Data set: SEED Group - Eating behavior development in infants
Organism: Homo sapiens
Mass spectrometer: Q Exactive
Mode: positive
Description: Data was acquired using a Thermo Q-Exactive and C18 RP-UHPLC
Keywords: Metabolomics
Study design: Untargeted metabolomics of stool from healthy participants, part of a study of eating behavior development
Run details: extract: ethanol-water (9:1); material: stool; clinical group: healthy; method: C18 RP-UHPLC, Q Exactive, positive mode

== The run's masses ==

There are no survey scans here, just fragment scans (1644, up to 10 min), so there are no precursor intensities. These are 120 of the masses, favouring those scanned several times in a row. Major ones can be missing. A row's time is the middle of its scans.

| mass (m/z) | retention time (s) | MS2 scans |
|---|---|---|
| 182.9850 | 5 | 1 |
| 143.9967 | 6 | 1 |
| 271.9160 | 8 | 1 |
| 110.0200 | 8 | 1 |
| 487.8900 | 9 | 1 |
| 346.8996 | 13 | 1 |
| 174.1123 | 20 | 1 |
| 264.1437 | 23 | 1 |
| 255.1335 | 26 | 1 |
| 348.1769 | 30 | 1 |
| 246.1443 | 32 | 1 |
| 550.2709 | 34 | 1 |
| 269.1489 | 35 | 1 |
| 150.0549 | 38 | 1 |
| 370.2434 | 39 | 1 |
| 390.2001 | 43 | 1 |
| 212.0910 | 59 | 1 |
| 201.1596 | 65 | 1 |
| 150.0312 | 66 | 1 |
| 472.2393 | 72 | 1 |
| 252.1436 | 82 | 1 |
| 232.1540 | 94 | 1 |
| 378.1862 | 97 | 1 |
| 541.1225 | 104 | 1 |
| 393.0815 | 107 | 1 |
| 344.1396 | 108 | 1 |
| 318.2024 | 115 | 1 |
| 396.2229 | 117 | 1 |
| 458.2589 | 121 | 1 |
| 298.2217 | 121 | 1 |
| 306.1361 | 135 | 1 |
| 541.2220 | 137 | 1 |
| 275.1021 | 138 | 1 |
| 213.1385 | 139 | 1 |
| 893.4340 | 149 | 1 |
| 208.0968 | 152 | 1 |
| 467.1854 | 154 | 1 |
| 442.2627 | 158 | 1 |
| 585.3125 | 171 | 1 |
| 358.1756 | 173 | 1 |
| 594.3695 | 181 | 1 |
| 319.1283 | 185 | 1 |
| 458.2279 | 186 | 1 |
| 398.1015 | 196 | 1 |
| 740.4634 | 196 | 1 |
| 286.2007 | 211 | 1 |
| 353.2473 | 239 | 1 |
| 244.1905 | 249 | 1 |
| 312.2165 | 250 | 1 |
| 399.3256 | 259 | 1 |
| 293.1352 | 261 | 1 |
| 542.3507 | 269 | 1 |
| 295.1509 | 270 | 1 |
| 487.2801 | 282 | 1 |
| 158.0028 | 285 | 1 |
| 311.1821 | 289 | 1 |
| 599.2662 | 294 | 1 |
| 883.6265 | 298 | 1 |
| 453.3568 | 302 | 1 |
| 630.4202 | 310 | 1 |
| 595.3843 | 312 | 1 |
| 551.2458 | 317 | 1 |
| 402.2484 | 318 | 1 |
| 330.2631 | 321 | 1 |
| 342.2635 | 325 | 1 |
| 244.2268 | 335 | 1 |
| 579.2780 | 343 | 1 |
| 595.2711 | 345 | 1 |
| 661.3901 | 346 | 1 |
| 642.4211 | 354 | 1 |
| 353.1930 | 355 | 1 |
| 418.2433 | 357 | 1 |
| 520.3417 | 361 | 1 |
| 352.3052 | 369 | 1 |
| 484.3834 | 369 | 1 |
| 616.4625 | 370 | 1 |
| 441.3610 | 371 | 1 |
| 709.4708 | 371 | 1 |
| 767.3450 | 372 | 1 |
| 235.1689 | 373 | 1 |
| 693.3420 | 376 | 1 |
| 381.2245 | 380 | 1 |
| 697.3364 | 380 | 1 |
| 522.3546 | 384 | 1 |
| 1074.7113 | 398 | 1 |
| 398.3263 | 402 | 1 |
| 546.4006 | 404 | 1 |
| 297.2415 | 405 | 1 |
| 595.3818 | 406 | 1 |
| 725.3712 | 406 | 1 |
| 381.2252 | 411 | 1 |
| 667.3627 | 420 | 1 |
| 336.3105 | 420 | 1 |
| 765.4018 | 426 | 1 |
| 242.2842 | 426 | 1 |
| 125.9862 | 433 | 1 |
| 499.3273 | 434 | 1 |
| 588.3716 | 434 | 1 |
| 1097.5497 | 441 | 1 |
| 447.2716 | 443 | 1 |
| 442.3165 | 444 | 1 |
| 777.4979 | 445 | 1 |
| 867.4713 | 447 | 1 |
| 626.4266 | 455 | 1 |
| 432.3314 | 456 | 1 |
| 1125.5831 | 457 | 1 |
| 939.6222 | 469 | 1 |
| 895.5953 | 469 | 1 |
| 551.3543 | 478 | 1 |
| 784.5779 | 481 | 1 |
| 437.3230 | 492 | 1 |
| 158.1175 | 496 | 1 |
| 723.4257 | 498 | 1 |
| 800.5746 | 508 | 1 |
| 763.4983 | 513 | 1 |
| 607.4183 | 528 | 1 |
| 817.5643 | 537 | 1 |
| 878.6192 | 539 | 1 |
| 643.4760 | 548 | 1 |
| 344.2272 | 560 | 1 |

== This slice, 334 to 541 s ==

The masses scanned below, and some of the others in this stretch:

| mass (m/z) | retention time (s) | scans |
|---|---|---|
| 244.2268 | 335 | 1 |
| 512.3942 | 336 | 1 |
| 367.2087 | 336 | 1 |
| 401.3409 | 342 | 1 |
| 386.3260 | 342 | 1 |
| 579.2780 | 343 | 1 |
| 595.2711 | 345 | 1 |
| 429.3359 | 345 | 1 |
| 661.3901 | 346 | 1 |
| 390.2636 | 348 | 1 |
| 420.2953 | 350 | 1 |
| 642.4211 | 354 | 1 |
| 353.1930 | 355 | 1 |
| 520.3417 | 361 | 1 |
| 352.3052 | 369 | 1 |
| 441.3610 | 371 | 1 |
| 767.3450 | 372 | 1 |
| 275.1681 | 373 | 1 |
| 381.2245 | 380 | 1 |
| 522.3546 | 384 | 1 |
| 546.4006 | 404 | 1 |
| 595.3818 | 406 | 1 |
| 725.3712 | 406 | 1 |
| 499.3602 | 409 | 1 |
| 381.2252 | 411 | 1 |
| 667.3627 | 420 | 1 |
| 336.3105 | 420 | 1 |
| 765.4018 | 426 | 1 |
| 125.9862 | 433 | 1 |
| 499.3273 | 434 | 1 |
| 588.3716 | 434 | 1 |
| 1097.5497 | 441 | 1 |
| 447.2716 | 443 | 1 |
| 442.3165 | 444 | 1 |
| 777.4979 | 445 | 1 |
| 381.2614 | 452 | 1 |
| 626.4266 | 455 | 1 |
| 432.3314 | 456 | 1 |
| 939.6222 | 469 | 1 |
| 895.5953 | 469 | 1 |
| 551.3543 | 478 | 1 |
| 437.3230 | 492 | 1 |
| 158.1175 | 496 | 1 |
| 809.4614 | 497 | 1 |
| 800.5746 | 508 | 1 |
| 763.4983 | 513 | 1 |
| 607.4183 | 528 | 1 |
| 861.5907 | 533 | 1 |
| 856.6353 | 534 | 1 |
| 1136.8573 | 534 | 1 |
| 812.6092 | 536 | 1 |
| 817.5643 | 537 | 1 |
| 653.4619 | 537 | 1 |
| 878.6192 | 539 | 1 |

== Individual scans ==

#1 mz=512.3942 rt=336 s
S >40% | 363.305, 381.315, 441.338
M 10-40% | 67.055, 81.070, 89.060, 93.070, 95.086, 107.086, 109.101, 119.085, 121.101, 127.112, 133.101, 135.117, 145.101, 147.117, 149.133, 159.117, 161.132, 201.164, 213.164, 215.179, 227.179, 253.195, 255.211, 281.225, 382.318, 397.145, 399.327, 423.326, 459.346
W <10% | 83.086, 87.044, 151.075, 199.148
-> C29H54NO6+; most likely C29H50O6 as [M+NH4]+. No structure assigned. Class: Steroids and steroid derivatives.
Fragment ions:
- m/z 459.346 C29H47O4+ (loss of 2 H2O + NH3)
- m/z 441.338 C29H45O3+
- m/z 423.326 C29H43O2+
- m/z 399.327 C27H43O2+
- m/z 381.315 C27H41O+
- m/z 363.305 C27H39+
- m/z 255.211 C19H27+
- m/z 253.195 C19H25+
- m/z 227.179 C17H23+
- m/z 215.179 C16H23+
- m/z 213.164 C16H21+
- m/z 201.164 C15H21+
- m/z 199.148 C15H19+
- m/z 161.132 C12H17+
- m/z 159.117 C12H15+
- m/z 151.075 C9H11O2+
- m/z 149.133 C11H17+
- m/z 147.117 C11H15+
- m/z 145.101 C11H13+
- m/z 135.117 C10H15+
- m/z 127.112 C8H15O+
- m/z 121.101 C9H13+
- m/z 119.085 C9H11+
- m/z 109.101 C8H13+
- m/z 107.086 C8H11+
- m/z 95.086 C7H11+
- m/z 93.070 C7H9+
- m/z 87.044 C4H7O2+
- m/z 83.086 C6H11+
- m/z 81.070 C6H9+
- m/z 67.055 C5H7+

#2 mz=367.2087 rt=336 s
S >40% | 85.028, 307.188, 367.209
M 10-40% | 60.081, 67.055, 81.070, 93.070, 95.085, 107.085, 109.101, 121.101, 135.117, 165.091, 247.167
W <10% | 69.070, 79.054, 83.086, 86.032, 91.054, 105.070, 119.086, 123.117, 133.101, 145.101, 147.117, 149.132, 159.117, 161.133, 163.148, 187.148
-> C18H32NaO6+; most likely C18H32O6 as [M+Na]+. No structure assigned.
Fragment ions:
- m/z 367.209 C18H32NaO6+ (precursor)
- m/z 307.188 C16H28NaO4+ (loss of C2H4O2)
- m/z 247.167 C14H24NaO2+
- m/z 187.148 C14H19+
- m/z 165.091 C10H13O2+
- m/z 163.148 C12H19+
- m/z 161.133 C12H17+
- m/z 159.117 C12H15+
- m/z 149.132 C11H17+
- m/z 147.117 C11H15+
- m/z 145.101 C11H13+
- m/z 135.117 C10H15+
- m/z 123.117 C9H15+
- m/z 121.101 C9H13+
- m/z 119.086 C9H11+
- m/z 109.101 C8H13+
- m/z 107.085 C8H11+
- m/z 105.070 C8H9+
- m/z 95.085 C7H11+
- m/z 93.070 C7H9+
- m/z 91.054 C7H7+
- m/z 85.028 C4H5O2+
- m/z 83.086 C6H11+
- m/z 81.070 C6H9+
- m/z 79.054 C6H7+
- m/z 69.070 C5H9+
- m/z 67.055 C5H7+

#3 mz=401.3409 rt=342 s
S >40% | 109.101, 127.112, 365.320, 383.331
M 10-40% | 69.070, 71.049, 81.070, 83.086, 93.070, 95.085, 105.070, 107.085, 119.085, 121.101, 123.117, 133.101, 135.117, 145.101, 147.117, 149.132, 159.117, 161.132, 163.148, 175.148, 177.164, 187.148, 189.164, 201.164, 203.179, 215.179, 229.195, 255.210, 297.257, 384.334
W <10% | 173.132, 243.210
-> C27H44O2, [M+H]+: 24-oxocholesterol (LMST01010133) or an isomer (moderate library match). CC(C)C(=O)CCC(C)C1CCC2C3CC=C4CC(O)CCC4(C)C3CCC12C.
Fragment ions:
- m/z 383.331 C27H43O+ (loss of H2O)
- m/z 365.320 C27H41+ (loss of 2 H2O)
- m/z 255.210 C19H27+
- m/z 215.179 C16H23+
- m/z 203.179 C15H23+
- m/z 201.164 C15H21+
- m/z 189.164 C14H21+
- m/z 187.148 C14H19+
- m/z 177.164 C13H21+
- m/z 175.148 C13H19+
- m/z 173.132 C13H17+
- m/z 163.148 C12H19+
- m/z 161.132 C12H17+
- m/z 159.117 C12H15+
- m/z 149.132 C11H17+
- m/z 147.117 C11H15+
- m/z 145.101 C11H13+
- m/z 135.117 C10H15+
- m/z 127.112 C8H15O+
- m/z 123.117 C9H15+
- m/z 121.101 C9H13+
- m/z 119.085 C9H11+
- m/z 109.101 C8H13+
- m/z 107.085 C8H11+
- m/z 105.070 C8H9+
- m/z 95.085 C7H11+
- m/z 93.070 C7H9+
- m/z 81.070 C6H9+
- m/z 71.049 C4H7O+
- m/z 69.070 C5H9+

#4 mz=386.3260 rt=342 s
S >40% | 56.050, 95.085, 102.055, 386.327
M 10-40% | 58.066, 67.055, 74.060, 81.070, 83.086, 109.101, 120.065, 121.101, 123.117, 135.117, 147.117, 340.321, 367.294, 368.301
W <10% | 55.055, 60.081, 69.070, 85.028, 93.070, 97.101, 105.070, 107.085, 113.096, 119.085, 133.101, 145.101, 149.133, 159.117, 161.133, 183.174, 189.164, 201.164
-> Composition C22H44NO4+; not identified further. Class: Carboxylic acids and derivatives.
Fragment ions:
- m/z 386.327 C22H44NO4+ (precursor)
- m/z 340.321 C21H42NO2+ (loss of CH2O2)
- m/z 201.164 C15H21+
- m/z 189.164 C14H21+
- m/z 183.174 C12H23O+
- m/z 161.133 C12H17+
- m/z 159.117 C12H15+
- m/z 149.133 C11H17+
- m/z 147.117 C11H15+
- m/z 145.101 C11H13+
- m/z 135.117 C10H15+
- m/z 123.117 C9H15+
- m/z 121.101 C9H13+
- m/z 120.065 C4H10NO3+
- m/z 119.085 C9H11+
- m/z 113.096 C7H13O+
- m/z 109.101 C8H13+
- m/z 107.085 C8H11+
- m/z 105.070 C8H9+
- m/z 102.055 C4H8NO2+
- m/z 97.101 C7H13+
- m/z 95.085 C7H11+
- m/z 93.070 C7H9+
- m/z 85.028 C4H5O2+
- m/z 83.086 C6H11+
- m/z 81.070 C6H9+
- m/z 74.060 C3H8NO+
- m/z 69.070 C5H9+
- m/z 67.055 C5H7+
- m/z 60.081 C3H10N+
- m/z 58.066 C3H8N+
- m/z 56.050 C3H6N+
- m/z 55.055 C4H7+

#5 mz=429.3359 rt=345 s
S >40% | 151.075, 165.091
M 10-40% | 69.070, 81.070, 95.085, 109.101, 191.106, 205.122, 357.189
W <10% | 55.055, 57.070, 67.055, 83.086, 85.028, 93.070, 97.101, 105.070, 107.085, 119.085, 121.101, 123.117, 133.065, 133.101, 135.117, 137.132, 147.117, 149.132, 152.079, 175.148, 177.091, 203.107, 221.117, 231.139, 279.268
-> C28H45O3+; most likely C28H44O3 as [M+H]+. No structure assigned.
Structure candidates for C28H44O3 [M+H]+, most likely first:
- 6% CC(C)=CCCC(C)=CCCC(C)=CCCC(C)(O)CCc1cc(O)c(C)c(C)c1O
- 4% CC(C)=CCCC(C)=CCCC(C)=CCCC(C)(O)CCc1c(C)c(O)cc(C)c1O
- 90% none of these
Fragment ions:
- m/z 279.268 C19H35O+
- m/z 231.139 C15H19O2+
- m/z 221.117 C13H17O3+
- m/z 205.122 C13H17O2+
- m/z 203.107 C13H15O2+
- m/z 191.106 C12H15O2+
- m/z 177.091 C11H13O2+
- m/z 175.148 C13H19+
- m/z 165.091 C10H13O2+
- m/z 151.075 C9H11O2+
- m/z 149.132 C11H17+
- m/z 147.117 C11H15+
- m/z 137.132 C10H17+
- m/z 135.117 C10H15+
- m/z 133.065 C9H9O+
- m/z 123.117 C9H15+
- m/z 121.101 C9H13+
- m/z 119.085 C9H11+
- m/z 109.101 C8H13+
- m/z 107.085 C8H11+
- m/z 105.070 C8H9+
- m/z 97.101 C7H13+
- m/z 95.085 C7H11+
- m/z 93.070 C7H9+
- m/z 85.028 C4H5O2+
- m/z 83.086 C6H11+
- m/z 81.070 C6H9+
- m/z 69.070 C5H9+
- m/z 67.055 C5H7+
- m/z 57.070 C4H9+
- m/z 55.055 C4H7+

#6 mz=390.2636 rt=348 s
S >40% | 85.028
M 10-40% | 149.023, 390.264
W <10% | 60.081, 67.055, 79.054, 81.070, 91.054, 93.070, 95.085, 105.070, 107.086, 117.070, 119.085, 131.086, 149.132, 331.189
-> Composition C23H36NO4+; not identified further.
Fragment ions:
- m/z 390.264 C23H36NO4+ (precursor)
- m/z 331.189 C20H27O4+ (loss of C3H9N)
- m/z 149.132 C11H17+
- m/z 149.023 C8H5O3+
- m/z 131.086 C10H11+
- m/z 119.085 C9H11+
- m/z 117.070 C9H9+
- m/z 107.086 C8H11+
- m/z 105.070 C8H9+
- m/z 95.085 C7H11+
- m/z 93.070 C7H9+
- m/z 91.054 C7H7+
- m/z 85.028 C4H5O2+
- m/z 81.070 C6H9+
- m/z 79.054 C6H7+
- m/z 67.055 C5H7+
- m/z 60.081 C3H10N+

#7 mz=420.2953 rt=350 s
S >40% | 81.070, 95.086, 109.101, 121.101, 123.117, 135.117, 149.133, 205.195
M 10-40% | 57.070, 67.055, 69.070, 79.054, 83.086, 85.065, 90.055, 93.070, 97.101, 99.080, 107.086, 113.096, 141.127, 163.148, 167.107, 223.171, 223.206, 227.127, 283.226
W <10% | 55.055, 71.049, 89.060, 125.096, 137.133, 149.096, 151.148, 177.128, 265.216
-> C21H42NO7+; most likely C21H38O7 as [M+NH4]+. No structure assigned.
Fragment ions:
- m/z 283.226 C17H31O3+
- m/z 227.127 C12H19O4+
- m/z 223.206 C15H27O+
- m/z 205.195 C15H25+
- m/z 177.128 C12H17O+
- m/z 167.107 C10H15O2+
- m/z 163.148 C12H19+
- m/z 151.148 C11H19+
- m/z 149.133 C11H17+
- m/z 149.096 C10H13O+
- m/z 141.127 C9H17O+
- m/z 137.133 C10H17+
- m/z 135.117 C10H15+
- m/z 125.096 C8H13O+
- m/z 123.117 C9H15+
- m/z 121.101 C9H13+
- m/z 113.096 C7H13O+
- m/z 109.101 C8H13+
- m/z 107.086 C8H11+
- m/z 99.080 C6H11O+
- m/z 97.101 C7H13+
- m/z 95.086 C7H11+
- m/z 93.070 C7H9+
- m/z 89.060 C4H9O2+
- m/z 85.065 C5H9O+
- m/z 83.086 C6H11+
- m/z 81.070 C6H9+
- m/z 79.054 C6H7+
- m/z 71.049 C4H7O+
- m/z 69.070 C5H9+
- m/z 67.055 C5H7+
- m/z 57.070 C4H9+
- m/z 55.055 C4H7+

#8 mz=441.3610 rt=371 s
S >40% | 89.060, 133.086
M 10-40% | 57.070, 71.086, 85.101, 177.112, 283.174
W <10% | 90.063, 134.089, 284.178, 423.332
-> C22H50NO7+; most likely C22H46O7 as [M+NH4]+. No structure assigned. What was isolated is the M+1 isotope of that ion.

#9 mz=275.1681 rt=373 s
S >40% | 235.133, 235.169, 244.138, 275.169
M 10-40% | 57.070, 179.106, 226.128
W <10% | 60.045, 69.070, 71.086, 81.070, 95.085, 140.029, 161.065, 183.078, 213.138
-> By mass alone: 95.085 C7H11+, 81.070 C6H9+, 71.086 C5H11+, 69.070 C5H9+, 60.045 C2H6NO+, 57.070 C4H9+.

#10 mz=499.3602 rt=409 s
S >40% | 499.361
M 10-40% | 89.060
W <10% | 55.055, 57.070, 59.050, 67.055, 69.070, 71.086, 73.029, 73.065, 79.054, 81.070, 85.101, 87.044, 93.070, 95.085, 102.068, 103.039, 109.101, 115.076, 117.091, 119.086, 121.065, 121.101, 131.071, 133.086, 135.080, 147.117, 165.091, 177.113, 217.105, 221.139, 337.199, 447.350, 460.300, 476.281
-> Formula candidates: C26H52NaO7+ 0.24. By mass alone: 147.117 C11H15+, 135.080 C9H11O+, 131.071 C6H11O3+, 121.101 C9H13+, 121.065 C8H9O+, 119.086 C9H11+, 117.091 C6H13O2+, 115.076 C6H11O2+, 109.101 C8H13+, 103.039 C4H7O3+, 95.085 C7H11+, 93.070 C7H9+, 89.060 C4H9O2+, 87.044 C4H7O2+, 85.101 C6H13+, 81.070 C6H9+, 79.054 C6H7+, 73.065 C4H9O+, 73.029 C3H5O2+, 71.086 C5H11+, 69.070 C5H9+, 67.055 C5H7+, 59.050 C3H7O+, 57.070 C4H9+, 55.055 C4H7+. Often a marker: 89.060 (polyethylene glycol unit); isomers are possible.

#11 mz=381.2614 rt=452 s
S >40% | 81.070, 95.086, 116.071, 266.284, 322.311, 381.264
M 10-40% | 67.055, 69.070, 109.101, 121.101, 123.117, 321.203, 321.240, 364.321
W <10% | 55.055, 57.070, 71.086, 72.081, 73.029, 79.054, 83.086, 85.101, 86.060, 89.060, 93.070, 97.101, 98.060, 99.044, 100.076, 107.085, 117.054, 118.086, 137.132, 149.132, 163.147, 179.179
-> Neutral losses: C2H4O2 to 321.240. By mass alone: 163.147 C12H19+, 149.132 C11H17+, 123.117 C9H15+, 121.101 C9H13+, 118.086 C5H12NO2+, 117.054 C5H9O3+, 116.071 C5H10NO2+, 109.101 C8H13+, 107.085 C8H11+, 100.076 C5H10NO+, 99.044 C5H7O2+, 98.060 C5H8NO+, 97.101 C7H13+, 95.086 C7H11+, 93.070 C7H9+, 89.060 C4H9O2+, 86.060 C4H8NO+, 85.101 C6H13+, 83.086 C6H11+, 81.070 C6H9+, 79.054 C6H7+, 73.029 C3H5O2+, 72.081 C4H10N+, 71.086 C5H11+, 69.070 C5H9+, 67.055 C5H7+, 57.070 C4H9+, 55.055 C4H7+.

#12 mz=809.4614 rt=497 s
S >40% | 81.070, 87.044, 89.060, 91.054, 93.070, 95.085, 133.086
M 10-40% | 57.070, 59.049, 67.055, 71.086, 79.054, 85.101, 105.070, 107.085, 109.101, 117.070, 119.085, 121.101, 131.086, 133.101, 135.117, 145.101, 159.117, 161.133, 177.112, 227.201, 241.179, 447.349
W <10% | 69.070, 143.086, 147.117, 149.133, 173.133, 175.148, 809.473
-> By mass alone: 173.133 C13H17+, 159.117 C12H15+, 149.133 C11H17+, 147.117 C11H15+, 145.101 C11H13+, 143.086 C11H11+, 135.117 C10H15+, 131.086 C10H11+, 121.101 C9H13+, 119.085 C9H11+, 117.070 C9H9+, 109.101 C8H13+, 107.085 C8H11+, 105.070 C8H9+, 95.085 C7H11+, 93.070 C7H9+, 91.054 C7H7+, 89.060 C4H9O2+, 87.044 C4H7O2+, 85.101 C6H13+, 81.070 C6H9+, 79.054 C6H7+, 71.086 C5H11+, 69.070 C5H9+, 67.055 C5H7+, 59.049 C3H7O+, 57.070 C4H9+. Often a marker: 91.054 (benzyl or tropylium), 89.060 (polyethylene glycol unit); isomers are possible.

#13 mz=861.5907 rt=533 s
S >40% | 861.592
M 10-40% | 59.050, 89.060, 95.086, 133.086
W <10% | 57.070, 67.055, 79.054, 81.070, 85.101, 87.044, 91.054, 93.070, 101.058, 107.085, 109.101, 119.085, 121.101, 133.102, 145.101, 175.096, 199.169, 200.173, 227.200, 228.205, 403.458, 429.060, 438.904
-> C44H86NaO14+; most likely C44H86O14 as [M+Na]+. No structure assigned.
Structure candidates for C44H86O14 [M+Na]+, most likely first:
- 38% CCCCCCCCCCCC(=O)OCCOCCOCCOCCOCCOCCOCCOCCOCCOCCOCCOC(=O)CCCCCCCCC
- 62% none of these
Fragment ions:
- m/z 861.592 C44H86NaO14+ (precursor)
- m/z 227.200 C14H27O2+
- m/z 199.169 C12H23O2+
- m/z 175.096 C8H15O4+
- m/z 145.101 C11H13+
- m/z 121.101 C9H13+
- m/z 119.085 C9H11+
- m/z 109.101 C8H13+
- m/z 107.085 C8H11+
- m/z 95.086 C7H11+
- m/z 93.070 C7H9+
- m/z 91.054 C7H7+
- m/z 89.060 C4H9O2+
- m/z 87.044 C4H7O2+
- m/z 85.101 C6H13+
- m/z 81.070 C6H9+
- m/z 79.054 C6H7+
- m/z 67.055 C5H7+
- m/z 59.050 C3H7O+
- m/z 57.070 C4H9+

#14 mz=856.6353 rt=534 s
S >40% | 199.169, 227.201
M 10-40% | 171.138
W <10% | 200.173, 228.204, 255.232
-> Comes out with scan 13, and together they fit one molecule, C44H86O14, as [M+Na]+ there and [M+NH4]+ here. [M+NH4]+ of C44H86O14; probably CCCCCCCCCCCC(=O)OCCOCCOCCOCCOCCOCCOCCOCCOCCOCCOCCOC(=O)CCCCCCCCC or a near isomer.
Fragment ions:
- m/z 255.232 C16H31O2+
- m/z 227.201 C14H27O2+
- m/z 199.169 C12H23O2+
- m/z 171.138 C10H19O2+

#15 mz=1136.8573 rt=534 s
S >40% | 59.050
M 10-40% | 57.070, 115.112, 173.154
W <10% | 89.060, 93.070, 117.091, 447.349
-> By mass alone: 173.154 C10H21O2+, 117.091 C6H13O2+, 115.112 C7H15O+, 89.060 C4H9O2+, 59.050 C3H7O+, 57.070 C4H9+.

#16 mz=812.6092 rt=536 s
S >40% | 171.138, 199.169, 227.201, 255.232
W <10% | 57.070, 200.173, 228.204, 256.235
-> Tentatively CCCCCCCCCCCC(=O)OCCOCCOCCOCCOCCOCCOCCOCCOCCOCCOC(=O)CCCCCCCCC or a related isomer (C42H82O13, [M+NH4]+). Another ion of the same compound would help confirm this.
Fragment ions:
- m/z 255.232 C16H31O2+
- m/z 227.201 C14H27O2+
- m/z 199.169 C12H23O2+
- m/z 171.138 C10H19O2+
- m/z 57.070 C4H9+

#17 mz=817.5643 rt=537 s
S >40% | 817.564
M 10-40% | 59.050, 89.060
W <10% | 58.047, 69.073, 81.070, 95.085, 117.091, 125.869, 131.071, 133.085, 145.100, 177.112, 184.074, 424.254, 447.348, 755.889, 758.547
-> Elutes with scan 16, and together they fit one molecule, C42H82O13, as [M+NH4]+ there and [M+Na]+ here. Tentatively CCCCCCCCCCCC(=O)OCCOCCOCCOCCOCCOCCOCCOCCOCCOCCOC(=O)CCCCCCCCC or a related isomer (C42H82O13, [M+Na]+). A better scan would help confirm this.
Fragment ions:
- m/z 817.564 C42H82NaO13+ (precursor)
- m/z 447.348 C28H47O4+
- m/z 177.112 C8H17O4+
- m/z 131.071 C6H11O3+
- m/z 117.091 C6H13O2+
- m/z 95.085 C7H11+
- m/z 89.060 C4H9O2+
- m/z 81.070 C6H9+
- m/z 59.050 C3H7O+

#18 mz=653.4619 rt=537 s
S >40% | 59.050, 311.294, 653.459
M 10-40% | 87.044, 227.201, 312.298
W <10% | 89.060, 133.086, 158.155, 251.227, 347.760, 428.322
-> Formula candidates: C37H65O9+ 0.81. Top candidate: [M+H]+ of C37H64O9. If C37H65O9+: peaks explained: 311.294 C20H39O2+, 227.201 C14H27O2+, 87.044 C4H7O2+, 59.050 C3H7O+.

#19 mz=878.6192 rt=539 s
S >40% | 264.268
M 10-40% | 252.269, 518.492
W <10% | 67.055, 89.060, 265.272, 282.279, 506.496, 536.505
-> Tentatively the lipid Hex2Cer 34:1;O3 (C46H87NO14, [M+H]+).
Fragment ions:
- m/z 536.505 C34H66NO3+
- m/z 518.492 C34H64NO2+
- m/z 282.279 C18H36NO+
- m/z 264.268 C18H34N+
- m/z 252.269 C17H34N+
- m/z 89.060 C4H9O2+
- m/z 67.055 C5H7+

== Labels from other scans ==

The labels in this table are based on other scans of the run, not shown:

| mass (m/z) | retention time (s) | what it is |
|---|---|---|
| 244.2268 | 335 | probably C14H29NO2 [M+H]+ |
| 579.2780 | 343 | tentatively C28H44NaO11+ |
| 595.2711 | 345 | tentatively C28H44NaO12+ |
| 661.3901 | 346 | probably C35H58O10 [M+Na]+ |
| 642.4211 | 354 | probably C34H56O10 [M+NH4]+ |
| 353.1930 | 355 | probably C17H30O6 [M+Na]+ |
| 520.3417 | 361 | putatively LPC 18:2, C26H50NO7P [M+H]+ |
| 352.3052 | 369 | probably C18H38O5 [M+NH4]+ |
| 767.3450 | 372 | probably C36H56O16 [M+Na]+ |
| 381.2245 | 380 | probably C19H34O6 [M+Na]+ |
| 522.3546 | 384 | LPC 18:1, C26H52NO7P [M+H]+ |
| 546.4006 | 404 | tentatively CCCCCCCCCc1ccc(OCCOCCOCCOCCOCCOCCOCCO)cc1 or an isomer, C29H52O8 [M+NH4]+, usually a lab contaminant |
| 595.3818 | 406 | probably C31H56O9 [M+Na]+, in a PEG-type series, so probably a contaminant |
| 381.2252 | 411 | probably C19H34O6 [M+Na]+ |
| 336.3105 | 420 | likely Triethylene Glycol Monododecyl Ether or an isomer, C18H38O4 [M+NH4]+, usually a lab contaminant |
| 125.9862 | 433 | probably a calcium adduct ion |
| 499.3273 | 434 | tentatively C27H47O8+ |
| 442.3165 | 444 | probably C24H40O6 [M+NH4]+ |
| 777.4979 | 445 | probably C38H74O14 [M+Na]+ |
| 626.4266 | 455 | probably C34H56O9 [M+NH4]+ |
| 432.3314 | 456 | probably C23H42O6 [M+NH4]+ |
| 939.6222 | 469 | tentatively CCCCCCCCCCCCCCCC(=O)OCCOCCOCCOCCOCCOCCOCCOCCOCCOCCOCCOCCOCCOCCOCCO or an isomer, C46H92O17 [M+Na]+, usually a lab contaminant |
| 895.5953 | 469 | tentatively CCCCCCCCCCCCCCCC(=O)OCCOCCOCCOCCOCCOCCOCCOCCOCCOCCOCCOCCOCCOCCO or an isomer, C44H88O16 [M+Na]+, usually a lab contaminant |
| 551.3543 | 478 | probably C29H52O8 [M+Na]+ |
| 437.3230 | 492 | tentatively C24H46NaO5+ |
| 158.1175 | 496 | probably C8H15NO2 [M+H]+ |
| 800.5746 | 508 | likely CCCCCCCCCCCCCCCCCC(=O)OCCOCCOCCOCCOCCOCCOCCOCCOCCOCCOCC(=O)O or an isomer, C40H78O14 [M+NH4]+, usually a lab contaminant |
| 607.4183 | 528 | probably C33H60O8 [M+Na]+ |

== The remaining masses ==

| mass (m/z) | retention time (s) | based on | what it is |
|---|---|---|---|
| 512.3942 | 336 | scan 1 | probably C29H50O6 [M+NH4]+ |
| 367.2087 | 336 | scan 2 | probably C18H32O6 [M+Na]+ |
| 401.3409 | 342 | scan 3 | tentatively 24-oxocholesterol (LMST01010133) or an isomer, C27H44O2 [M+H]+ |
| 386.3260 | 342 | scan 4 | C22H44NO4+ |
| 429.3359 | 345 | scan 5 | probably C28H44O3 [M+H]+ |
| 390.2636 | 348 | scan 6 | C23H36NO4+ |
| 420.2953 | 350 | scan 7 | probably C21H38O7 [M+NH4]+ |
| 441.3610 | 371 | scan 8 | perhaps an isotope peak of C22H50NO7+ |
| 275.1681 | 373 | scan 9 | not assigned |
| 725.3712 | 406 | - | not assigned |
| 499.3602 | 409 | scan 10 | not assigned |
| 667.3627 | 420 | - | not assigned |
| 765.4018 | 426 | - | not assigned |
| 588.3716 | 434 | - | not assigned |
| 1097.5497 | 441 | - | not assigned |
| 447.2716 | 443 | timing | probably [M+Na]+ of the molecule that gives 442.3165 (C24H40O6) |
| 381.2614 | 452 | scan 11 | not assigned |
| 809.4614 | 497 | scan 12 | not assigned |
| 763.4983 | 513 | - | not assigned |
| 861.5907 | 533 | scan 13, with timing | probably [M+Na]+ of the molecule that gives 856.6353 (C44H86O14), usually a lab contaminant |
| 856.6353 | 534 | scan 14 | likely CCCCCCCCCCCC(=O)OCCOCCOCCOCCOCCOCCOCCOCCOCCOCCOCCOC(=O)CCCCCCCCC or an isomer, C44H86O14 [M+NH4]+, usually a lab contaminant |
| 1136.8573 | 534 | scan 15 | not assigned |
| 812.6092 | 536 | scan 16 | tentatively CCCCCCCCCCCC(=O)OCCOCCOCCOCCOCCOCCOCCOCCOCCOCCOC(=O)CCCCCCCCC or an isomer, C42H82O13 [M+NH4]+, usually a lab contaminant |
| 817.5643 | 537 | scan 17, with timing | probably [M+Na]+ of the molecule that gives 812.6092 (C42H82O13), usually a lab contaminant |
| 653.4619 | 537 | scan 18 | not assigned |
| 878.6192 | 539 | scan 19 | tentatively Hex2Cer 34:1;O3, C46H87NO14 [M+H]+ |

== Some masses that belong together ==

- At 444 s, 2 masses probably come from one molecule, C24H40O6: 442.3165 [M+NH4]+ and 447.2716 [M+Na]+.
- At 534 s, 2 masses probably come from one molecule, likely CCCCCCCCCCCC(=O)OCCOCCOCCOCCOCCOCCOCCOCCOCCOCCOCCOC(=O)CCCCCCCCC or an isomer (C44H86O14), usually a lab contaminant: 856.6353 [M+NH4]+ and 861.5907 [M+Na]+.
- At 536 s, 2 masses probably come from one molecule, tentatively CCCCCCCCCCCC(=O)OCCOCCOCCOCCOCCOCCOCCOCCOCCOCCOC(=O)CCCCCCCCC or an isomer (C42H82O13), usually a lab contaminant: 812.6092 [M+NH4]+ and 817.5643 [M+Na]+.